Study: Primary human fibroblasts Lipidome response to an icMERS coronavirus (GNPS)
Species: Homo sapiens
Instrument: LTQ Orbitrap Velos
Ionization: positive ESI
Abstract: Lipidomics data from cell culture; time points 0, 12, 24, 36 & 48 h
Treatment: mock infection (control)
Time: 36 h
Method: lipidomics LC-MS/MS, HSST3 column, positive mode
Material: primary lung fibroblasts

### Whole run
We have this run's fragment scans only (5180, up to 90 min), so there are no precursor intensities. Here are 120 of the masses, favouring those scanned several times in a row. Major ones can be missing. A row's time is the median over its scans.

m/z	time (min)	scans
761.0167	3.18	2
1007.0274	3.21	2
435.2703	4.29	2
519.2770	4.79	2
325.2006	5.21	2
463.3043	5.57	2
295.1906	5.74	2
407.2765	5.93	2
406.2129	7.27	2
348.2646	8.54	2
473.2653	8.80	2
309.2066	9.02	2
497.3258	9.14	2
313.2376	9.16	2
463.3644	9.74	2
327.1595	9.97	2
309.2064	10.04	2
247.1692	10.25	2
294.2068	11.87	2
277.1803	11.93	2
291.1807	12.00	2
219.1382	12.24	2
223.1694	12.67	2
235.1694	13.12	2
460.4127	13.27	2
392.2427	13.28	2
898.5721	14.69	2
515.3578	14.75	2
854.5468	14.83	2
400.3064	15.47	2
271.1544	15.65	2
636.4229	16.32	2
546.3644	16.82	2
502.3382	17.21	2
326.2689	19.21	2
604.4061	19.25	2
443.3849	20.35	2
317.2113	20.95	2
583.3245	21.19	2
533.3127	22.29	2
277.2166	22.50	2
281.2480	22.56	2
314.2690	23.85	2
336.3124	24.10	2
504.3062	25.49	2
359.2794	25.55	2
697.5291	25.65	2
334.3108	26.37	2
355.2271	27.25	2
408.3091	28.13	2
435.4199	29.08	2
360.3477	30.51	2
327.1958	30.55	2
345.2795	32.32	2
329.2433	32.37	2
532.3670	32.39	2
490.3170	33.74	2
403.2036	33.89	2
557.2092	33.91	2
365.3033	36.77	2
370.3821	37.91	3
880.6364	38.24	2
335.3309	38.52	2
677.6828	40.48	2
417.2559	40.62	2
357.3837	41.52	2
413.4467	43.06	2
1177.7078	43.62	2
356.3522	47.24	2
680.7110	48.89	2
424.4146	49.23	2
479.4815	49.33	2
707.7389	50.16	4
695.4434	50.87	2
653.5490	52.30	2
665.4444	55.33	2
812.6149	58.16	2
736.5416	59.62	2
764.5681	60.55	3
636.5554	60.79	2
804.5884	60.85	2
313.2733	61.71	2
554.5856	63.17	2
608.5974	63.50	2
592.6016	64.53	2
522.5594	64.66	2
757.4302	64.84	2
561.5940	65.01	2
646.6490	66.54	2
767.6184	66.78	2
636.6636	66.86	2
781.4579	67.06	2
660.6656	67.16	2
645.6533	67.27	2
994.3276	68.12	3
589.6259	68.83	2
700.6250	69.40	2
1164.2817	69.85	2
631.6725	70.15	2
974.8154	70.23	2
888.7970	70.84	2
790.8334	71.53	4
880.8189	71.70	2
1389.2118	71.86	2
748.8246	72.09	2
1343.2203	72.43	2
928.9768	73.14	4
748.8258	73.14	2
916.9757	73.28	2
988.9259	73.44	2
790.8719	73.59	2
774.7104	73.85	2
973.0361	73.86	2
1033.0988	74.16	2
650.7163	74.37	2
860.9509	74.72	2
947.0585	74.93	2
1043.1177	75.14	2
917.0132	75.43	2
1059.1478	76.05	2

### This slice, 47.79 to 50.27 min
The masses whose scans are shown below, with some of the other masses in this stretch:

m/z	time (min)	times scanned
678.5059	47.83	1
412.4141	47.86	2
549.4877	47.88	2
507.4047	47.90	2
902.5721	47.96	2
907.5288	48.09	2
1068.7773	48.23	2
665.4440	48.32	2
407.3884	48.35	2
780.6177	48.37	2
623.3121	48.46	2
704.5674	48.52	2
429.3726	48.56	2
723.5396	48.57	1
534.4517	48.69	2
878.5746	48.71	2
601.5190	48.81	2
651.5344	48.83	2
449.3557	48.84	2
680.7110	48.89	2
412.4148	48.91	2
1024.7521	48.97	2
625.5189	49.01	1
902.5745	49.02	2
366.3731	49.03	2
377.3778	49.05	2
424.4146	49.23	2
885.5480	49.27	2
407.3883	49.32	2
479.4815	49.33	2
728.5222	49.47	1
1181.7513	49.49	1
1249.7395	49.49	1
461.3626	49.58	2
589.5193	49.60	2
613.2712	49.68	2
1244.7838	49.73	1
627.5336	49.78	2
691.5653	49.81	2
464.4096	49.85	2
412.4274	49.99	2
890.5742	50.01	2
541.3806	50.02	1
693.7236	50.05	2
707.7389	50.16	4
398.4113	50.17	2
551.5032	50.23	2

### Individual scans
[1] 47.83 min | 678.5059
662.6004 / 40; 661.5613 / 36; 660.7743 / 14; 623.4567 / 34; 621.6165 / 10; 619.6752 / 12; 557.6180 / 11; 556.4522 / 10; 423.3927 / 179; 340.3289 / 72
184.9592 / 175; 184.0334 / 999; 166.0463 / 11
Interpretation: Tentative composition C36H73NO8P+. This scan alone may not settle the call.

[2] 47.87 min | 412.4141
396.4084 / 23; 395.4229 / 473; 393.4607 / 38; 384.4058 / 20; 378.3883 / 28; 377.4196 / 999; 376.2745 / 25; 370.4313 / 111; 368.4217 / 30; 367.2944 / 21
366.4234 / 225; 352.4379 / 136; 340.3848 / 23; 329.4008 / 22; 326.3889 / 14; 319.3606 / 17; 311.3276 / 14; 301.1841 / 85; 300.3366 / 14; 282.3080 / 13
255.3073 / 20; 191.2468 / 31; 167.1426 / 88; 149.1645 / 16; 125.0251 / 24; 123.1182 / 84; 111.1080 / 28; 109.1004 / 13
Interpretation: Tentative composition C26H54NO2+. Much of the strong signal is not assigned to this ion.

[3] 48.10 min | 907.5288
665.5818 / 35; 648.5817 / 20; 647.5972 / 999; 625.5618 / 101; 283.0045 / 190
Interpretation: [M+Na]+ of PI 38:5, C47H81O13P. This ion alone may not settle the call.
Peak formulas, by exact mass:
647.5972 C42H79O4+

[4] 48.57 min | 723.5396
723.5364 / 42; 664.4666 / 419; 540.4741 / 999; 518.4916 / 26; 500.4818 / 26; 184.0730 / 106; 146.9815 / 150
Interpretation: [M+Na]+ of SM 34:2;O2, C39H77N2O6P.
Peak formulas, by exact mass:
723.5364 C39H77N2NaO6P+ precursor
664.4666 C36H68NNaO6P+ (loss of C3H9N)
146.9815 C2H5NaO4P+

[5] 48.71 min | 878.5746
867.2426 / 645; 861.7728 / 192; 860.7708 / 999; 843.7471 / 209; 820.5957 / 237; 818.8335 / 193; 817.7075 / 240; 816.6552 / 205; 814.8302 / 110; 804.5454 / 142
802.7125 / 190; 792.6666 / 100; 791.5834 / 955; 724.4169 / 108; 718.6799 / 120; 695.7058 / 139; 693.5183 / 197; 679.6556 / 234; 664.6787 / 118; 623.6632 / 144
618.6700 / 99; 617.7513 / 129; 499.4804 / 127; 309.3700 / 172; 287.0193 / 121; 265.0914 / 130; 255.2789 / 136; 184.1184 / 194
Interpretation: Tentative composition C45H85NO13P+. Much of the strong signal is not assigned to this ion.

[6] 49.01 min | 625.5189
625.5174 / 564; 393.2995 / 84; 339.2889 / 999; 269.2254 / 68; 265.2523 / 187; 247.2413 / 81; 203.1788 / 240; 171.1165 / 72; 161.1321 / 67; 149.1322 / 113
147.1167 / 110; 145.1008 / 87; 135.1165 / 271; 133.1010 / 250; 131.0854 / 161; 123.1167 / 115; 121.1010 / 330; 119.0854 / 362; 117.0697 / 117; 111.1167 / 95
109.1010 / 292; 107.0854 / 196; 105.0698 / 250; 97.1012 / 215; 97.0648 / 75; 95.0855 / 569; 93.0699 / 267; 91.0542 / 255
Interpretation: Ion C41H69O4+, likely [M+H-H2O]+ of C41H70O5; structure open. Class: Glycerolipids.
Peak formulas, by exact mass:
625.5174 C41H69O4+ precursor
393.2995 C24H41O4+
339.2889 C21H39O3+
269.2254 C20H29+
265.2523 C18H33O+
247.2413 C18H31+
203.1788 C15H23+
171.1165 C13H15+
161.1321 C12H17+
149.1322 C11H17+
147.1167 C11H15+
145.1008 C11H13+
135.1165 C10H15+
133.1010 C10H13+
131.0854 C10H11+
123.1167 C9H15+
121.1010 C9H13+
119.0854 C9H11+
117.0697 C9H9+
111.1167 C8H15+
109.1010 C8H13+
107.0854 C8H11+
105.0698 C8H9+
97.1012 C7H13+
97.0648 C6H9O+
95.0855 C7H11+
93.0699 C7H9+
91.0542 C7H7+

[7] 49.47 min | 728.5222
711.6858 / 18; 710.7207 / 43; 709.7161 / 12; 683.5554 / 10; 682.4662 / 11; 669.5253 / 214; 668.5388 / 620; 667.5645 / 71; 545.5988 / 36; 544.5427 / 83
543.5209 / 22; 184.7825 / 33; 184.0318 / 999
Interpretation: A weak lead: PC 32:3, C40H74NO8P, [M+H]+.
Peak formulas, by exact mass:
544.5427 C37H70NO+

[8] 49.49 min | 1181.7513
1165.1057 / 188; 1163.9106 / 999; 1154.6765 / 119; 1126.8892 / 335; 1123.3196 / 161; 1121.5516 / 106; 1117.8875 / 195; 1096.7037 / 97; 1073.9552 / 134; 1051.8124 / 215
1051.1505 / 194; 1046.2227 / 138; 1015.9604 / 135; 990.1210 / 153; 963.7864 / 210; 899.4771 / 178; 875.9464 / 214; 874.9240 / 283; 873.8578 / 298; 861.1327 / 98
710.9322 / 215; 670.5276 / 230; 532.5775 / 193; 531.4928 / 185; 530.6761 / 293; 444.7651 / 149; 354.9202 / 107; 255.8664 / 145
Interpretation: Tentative composition C59H109N2O21+. Much of the strong signal is not assigned to this ion.

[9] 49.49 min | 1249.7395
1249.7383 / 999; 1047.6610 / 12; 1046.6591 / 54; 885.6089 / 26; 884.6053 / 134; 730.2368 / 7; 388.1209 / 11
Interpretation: Tentatively CCCCCCCCCCCCCC=CC(O)C(COC1OC(CO)C(OC2OC(CO)C(OC3OC(CO)C(O)C(O)C3NC(C)=O)C(OC3OC(CO)C(O)C(O)C3O)C2O)C(O)C1O)NC(=O)CCCCCCCCCCCCCCC or a related isomer (C60H110N2O23, [M+Na]+).
Peak formulas, by exact mass:
1249.7383 C60H110N2NaO23+ precursor
1046.6591 C52H97NNaO18+

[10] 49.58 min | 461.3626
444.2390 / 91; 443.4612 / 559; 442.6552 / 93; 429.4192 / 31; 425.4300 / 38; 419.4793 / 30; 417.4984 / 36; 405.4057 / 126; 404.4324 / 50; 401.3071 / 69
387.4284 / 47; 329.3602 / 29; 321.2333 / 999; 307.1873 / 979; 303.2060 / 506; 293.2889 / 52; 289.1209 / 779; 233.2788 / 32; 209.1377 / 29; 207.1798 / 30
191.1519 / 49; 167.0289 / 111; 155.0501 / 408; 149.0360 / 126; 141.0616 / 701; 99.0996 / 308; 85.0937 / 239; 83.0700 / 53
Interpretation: Composition C29H49O4+; not identified further. This scan alone may not settle the call. Much of the strong signal is not assigned to this ion.

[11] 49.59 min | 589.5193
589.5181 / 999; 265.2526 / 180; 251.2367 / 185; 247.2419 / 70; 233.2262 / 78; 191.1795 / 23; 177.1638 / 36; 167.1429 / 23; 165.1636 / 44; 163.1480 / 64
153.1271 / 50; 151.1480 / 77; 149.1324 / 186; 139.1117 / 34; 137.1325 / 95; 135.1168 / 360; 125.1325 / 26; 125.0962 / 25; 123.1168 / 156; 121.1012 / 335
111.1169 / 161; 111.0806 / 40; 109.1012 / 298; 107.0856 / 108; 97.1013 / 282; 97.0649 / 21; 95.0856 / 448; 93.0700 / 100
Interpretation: Ion C38H69O4+, likely [M+H-H2O]+ of C38H70O5; structure open. Class: Glycerolipids.
Peak formulas, by exact mass:
589.5181 C38H69O4+ precursor
265.2526 C18H33O+
251.2367 C17H31O+
247.2419 C18H31+
233.2262 C17H29+
191.1795 C14H23+
177.1638 C13H21+
167.1429 C11H19O+
165.1636 C12H21+
163.1480 C12H19+
153.1271 C10H17O+
151.1480 C11H19+
149.1324 C11H17+
139.1117 C9H15O+
137.1325 C10H17+
135.1168 C10H15+
125.1325 C9H17+
125.0962 C8H13O+
123.1168 C9H15+
121.1012 C9H13+
111.1169 C8H15+
111.0806 C7H11O+
109.1012 C8H13+
107.0856 C8H11+
97.1013 C7H13+
97.0649 C6H9O+
95.0856 C7H11+
93.0700 C7H9+

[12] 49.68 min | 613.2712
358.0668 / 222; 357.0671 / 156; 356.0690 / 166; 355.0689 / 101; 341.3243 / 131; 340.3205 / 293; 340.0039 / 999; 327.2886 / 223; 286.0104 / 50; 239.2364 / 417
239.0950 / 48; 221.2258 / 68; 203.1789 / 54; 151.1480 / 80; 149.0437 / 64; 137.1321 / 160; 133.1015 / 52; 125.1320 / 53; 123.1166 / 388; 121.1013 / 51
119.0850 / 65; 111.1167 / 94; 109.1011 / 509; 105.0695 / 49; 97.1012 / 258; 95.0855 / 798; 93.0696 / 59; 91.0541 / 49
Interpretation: Low-mass fragments fit 151.1480 C11H19+, 137.1321 C10H17+, 133.1015 C10H13+, 125.1320 C9H17+, 123.1166 C9H15+, 121.1013 C9H13+, 119.0850 C9H11+, 111.1167 C8H15+, 109.1011 C8H13+, 97.1012 C7H13+, 95.0855 C7H11+, 93.0696 C7H9+.

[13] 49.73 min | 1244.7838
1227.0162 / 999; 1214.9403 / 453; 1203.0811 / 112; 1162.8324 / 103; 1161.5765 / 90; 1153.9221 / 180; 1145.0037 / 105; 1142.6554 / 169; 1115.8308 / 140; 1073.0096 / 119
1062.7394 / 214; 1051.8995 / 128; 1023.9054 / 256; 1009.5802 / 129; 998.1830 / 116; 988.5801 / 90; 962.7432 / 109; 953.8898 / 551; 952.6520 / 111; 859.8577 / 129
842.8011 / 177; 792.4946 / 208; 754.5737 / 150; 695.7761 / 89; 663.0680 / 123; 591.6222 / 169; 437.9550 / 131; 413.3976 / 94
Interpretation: Tentative composition C60H114N3O23+. This ion alone may not settle the call. Much of the strong signal is not assigned to this ion.

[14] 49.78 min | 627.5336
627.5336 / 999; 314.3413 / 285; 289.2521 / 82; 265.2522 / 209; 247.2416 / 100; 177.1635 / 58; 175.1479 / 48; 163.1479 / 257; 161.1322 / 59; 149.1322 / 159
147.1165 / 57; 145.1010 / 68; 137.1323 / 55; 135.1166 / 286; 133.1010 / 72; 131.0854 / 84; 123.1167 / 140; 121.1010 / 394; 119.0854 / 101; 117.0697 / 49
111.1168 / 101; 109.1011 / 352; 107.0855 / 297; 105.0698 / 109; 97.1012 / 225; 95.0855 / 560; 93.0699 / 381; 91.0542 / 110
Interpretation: Ion C41H71O4+, likely [M+H-H2O]+ of C41H72O5; structure open. Class: Glycerolipids.
Peak formulas, by exact mass:
627.5336 C41H71O4+ precursor
289.2521 C20H33O+
265.2522 C18H33O+
247.2416 C18H31+
177.1635 C13H21+
175.1479 C13H19+
163.1479 C12H19+
161.1322 C12H17+
149.1322 C11H17+
147.1165 C11H15+
145.1010 C11H13+
137.1323 C10H17+
135.1166 C10H15+
133.1010 C10H13+
131.0854 C10H11+
123.1167 C9H15+
121.1010 C9H13+
119.0854 C9H11+
117.0697 C9H9+
111.1168 C8H15+
109.1011 C8H13+
107.0855 C8H11+
105.0698 C8H9+
97.1012 C7H13+
95.0855 C7H11+
93.0699 C7H9+
91.0542 C7H7+

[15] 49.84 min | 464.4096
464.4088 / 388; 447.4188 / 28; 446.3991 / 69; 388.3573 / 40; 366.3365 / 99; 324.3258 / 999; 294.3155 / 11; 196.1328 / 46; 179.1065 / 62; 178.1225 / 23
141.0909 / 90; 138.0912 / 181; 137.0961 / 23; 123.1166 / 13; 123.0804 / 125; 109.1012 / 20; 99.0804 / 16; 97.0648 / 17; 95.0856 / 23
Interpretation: Ion C29H54NO3+, likely [M+H]+ of C29H53NO3; structure open.
Peak formulas, by exact mass:
464.4088 C29H54NO3+ precursor
446.3991 C29H52NO2+ (loss of H2O)
366.3365 C23H44NO2+ (loss of C6H10O)
324.3258 C21H42NO+
196.1328 C11H18NO2+
179.1065 C11H15O2+
141.0909 C8H13O2+
138.0912 C8H12NO+
123.0804 C8H11O+

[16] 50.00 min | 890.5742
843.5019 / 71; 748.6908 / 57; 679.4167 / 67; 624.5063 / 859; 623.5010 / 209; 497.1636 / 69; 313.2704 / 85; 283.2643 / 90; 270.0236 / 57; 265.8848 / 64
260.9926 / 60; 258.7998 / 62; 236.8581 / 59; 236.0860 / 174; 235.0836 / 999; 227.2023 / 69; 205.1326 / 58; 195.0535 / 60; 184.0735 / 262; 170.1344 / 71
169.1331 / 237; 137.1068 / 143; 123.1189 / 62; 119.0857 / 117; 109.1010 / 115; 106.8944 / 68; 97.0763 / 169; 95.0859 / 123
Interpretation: Low-mass fragments fit 137.1068 C8H13N2+, 119.0857 C9H11+, 109.1010 C8H13+, 97.0763 C5H9N2+, 95.0859 C7H11+.

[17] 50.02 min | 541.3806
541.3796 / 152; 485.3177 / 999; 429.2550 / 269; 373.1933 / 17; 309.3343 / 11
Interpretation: Tentative composition C34H54O3P+.
Peak formulas, by exact mass:
541.3796 C34H54O3P+ precursor
485.3177 C30H46O3P+ (loss of C4H8)
429.2550 C26H38O3P+

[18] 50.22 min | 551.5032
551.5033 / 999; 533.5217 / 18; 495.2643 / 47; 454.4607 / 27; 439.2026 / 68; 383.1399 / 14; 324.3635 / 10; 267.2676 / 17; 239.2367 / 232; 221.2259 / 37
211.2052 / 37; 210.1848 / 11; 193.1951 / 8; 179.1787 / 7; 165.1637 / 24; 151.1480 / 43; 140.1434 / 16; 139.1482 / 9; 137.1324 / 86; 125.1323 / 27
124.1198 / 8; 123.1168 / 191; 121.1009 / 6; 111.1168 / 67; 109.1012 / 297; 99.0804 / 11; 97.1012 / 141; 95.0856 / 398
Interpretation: Composition C35H67O4+; not identified further. Class: Glycerolipids.
Peak formulas, by exact mass:
551.5033 C35H67O4+ precursor
267.2676 C18H35O+
239.2367 C16H31O+
221.2259 C16H29+
211.2052 C14H27O+
165.1637 C12H21+
151.1480 C11H19+
137.1324 C10H17+
125.1323 C9H17+
123.1168 C9H15+
111.1168 C8H15+
109.1012 C8H13+
97.1012 C7H13+
95.0856 C7H11+

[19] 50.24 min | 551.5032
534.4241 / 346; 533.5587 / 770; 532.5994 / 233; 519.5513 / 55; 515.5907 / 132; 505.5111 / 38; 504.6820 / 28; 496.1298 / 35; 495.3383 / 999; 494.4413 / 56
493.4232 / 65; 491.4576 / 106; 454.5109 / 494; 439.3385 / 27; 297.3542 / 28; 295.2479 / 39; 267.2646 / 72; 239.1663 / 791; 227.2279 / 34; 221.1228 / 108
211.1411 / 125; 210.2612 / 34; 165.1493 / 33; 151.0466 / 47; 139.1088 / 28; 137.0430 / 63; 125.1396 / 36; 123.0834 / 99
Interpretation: Composition C35H67O4+; not identified further. This scan alone may not settle the call.

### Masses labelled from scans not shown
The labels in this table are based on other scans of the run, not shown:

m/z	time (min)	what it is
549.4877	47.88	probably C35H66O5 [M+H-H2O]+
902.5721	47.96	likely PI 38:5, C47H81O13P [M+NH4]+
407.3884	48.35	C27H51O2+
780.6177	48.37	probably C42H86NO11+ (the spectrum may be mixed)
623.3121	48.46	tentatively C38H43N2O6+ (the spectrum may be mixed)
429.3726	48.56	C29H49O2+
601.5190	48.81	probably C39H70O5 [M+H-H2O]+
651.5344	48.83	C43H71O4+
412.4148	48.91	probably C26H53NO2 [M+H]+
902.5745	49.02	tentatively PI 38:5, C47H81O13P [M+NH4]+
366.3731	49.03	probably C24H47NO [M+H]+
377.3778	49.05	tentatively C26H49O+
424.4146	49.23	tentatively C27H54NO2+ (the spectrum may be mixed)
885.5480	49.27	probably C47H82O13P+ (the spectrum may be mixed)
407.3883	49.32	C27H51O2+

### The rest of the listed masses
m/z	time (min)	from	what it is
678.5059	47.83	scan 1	tentatively C36H73NO8P+
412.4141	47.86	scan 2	tentatively C26H54NO2+ (the spectrum may be mixed)
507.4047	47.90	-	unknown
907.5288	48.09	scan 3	likely PI 38:5, C47H81O13P [M+Na]+
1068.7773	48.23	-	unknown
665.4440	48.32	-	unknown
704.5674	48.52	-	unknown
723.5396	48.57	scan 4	SM 34:2;O2, C39H77N2O6P [M+Na]+
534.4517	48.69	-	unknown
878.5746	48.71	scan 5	tentatively C45H85NO13P+ (the spectrum may be mixed)
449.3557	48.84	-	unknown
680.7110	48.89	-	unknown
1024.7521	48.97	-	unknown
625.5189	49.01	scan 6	probably C41H70O5 [M+H-H2O]+
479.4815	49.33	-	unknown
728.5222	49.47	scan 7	tentatively PC 32:3, C40H74NO8P [M+H]+
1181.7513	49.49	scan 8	tentatively C59H109N2O21+ (the spectrum may be mixed)
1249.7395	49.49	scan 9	tentatively CCCCCCCCCCCCCC=CC(O)C(COC1OC(CO)C(OC2OC(CO)C(OC3OC(CO)C(O)C(O)C3NC(C)=O)C(OC3OC(CO)C(O)C(O)C3O)C2O)C(O)C1O)NC(=O)CCCCCCCCCCCCCCC or an isomer, C60H110N2O23 [M+Na]+
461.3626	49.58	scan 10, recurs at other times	probably C29H49O4+ (the spectrum may be mixed) (perhaps background, or a peak's tail)
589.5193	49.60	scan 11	probably C38H70O5 [M+H-H2O]+
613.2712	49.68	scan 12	unknown
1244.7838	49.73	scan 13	tentatively C60H114N3O23+ (the spectrum may be mixed)
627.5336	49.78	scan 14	probably C41H72O5 [M+H-H2O]+
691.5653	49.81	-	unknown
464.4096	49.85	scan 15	probably C29H53NO3 [M+H]+
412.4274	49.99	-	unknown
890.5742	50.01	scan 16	unknown
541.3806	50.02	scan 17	tentatively C34H54O3P+
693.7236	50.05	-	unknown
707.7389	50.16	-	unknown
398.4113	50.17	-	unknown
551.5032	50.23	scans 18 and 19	C35H67O4+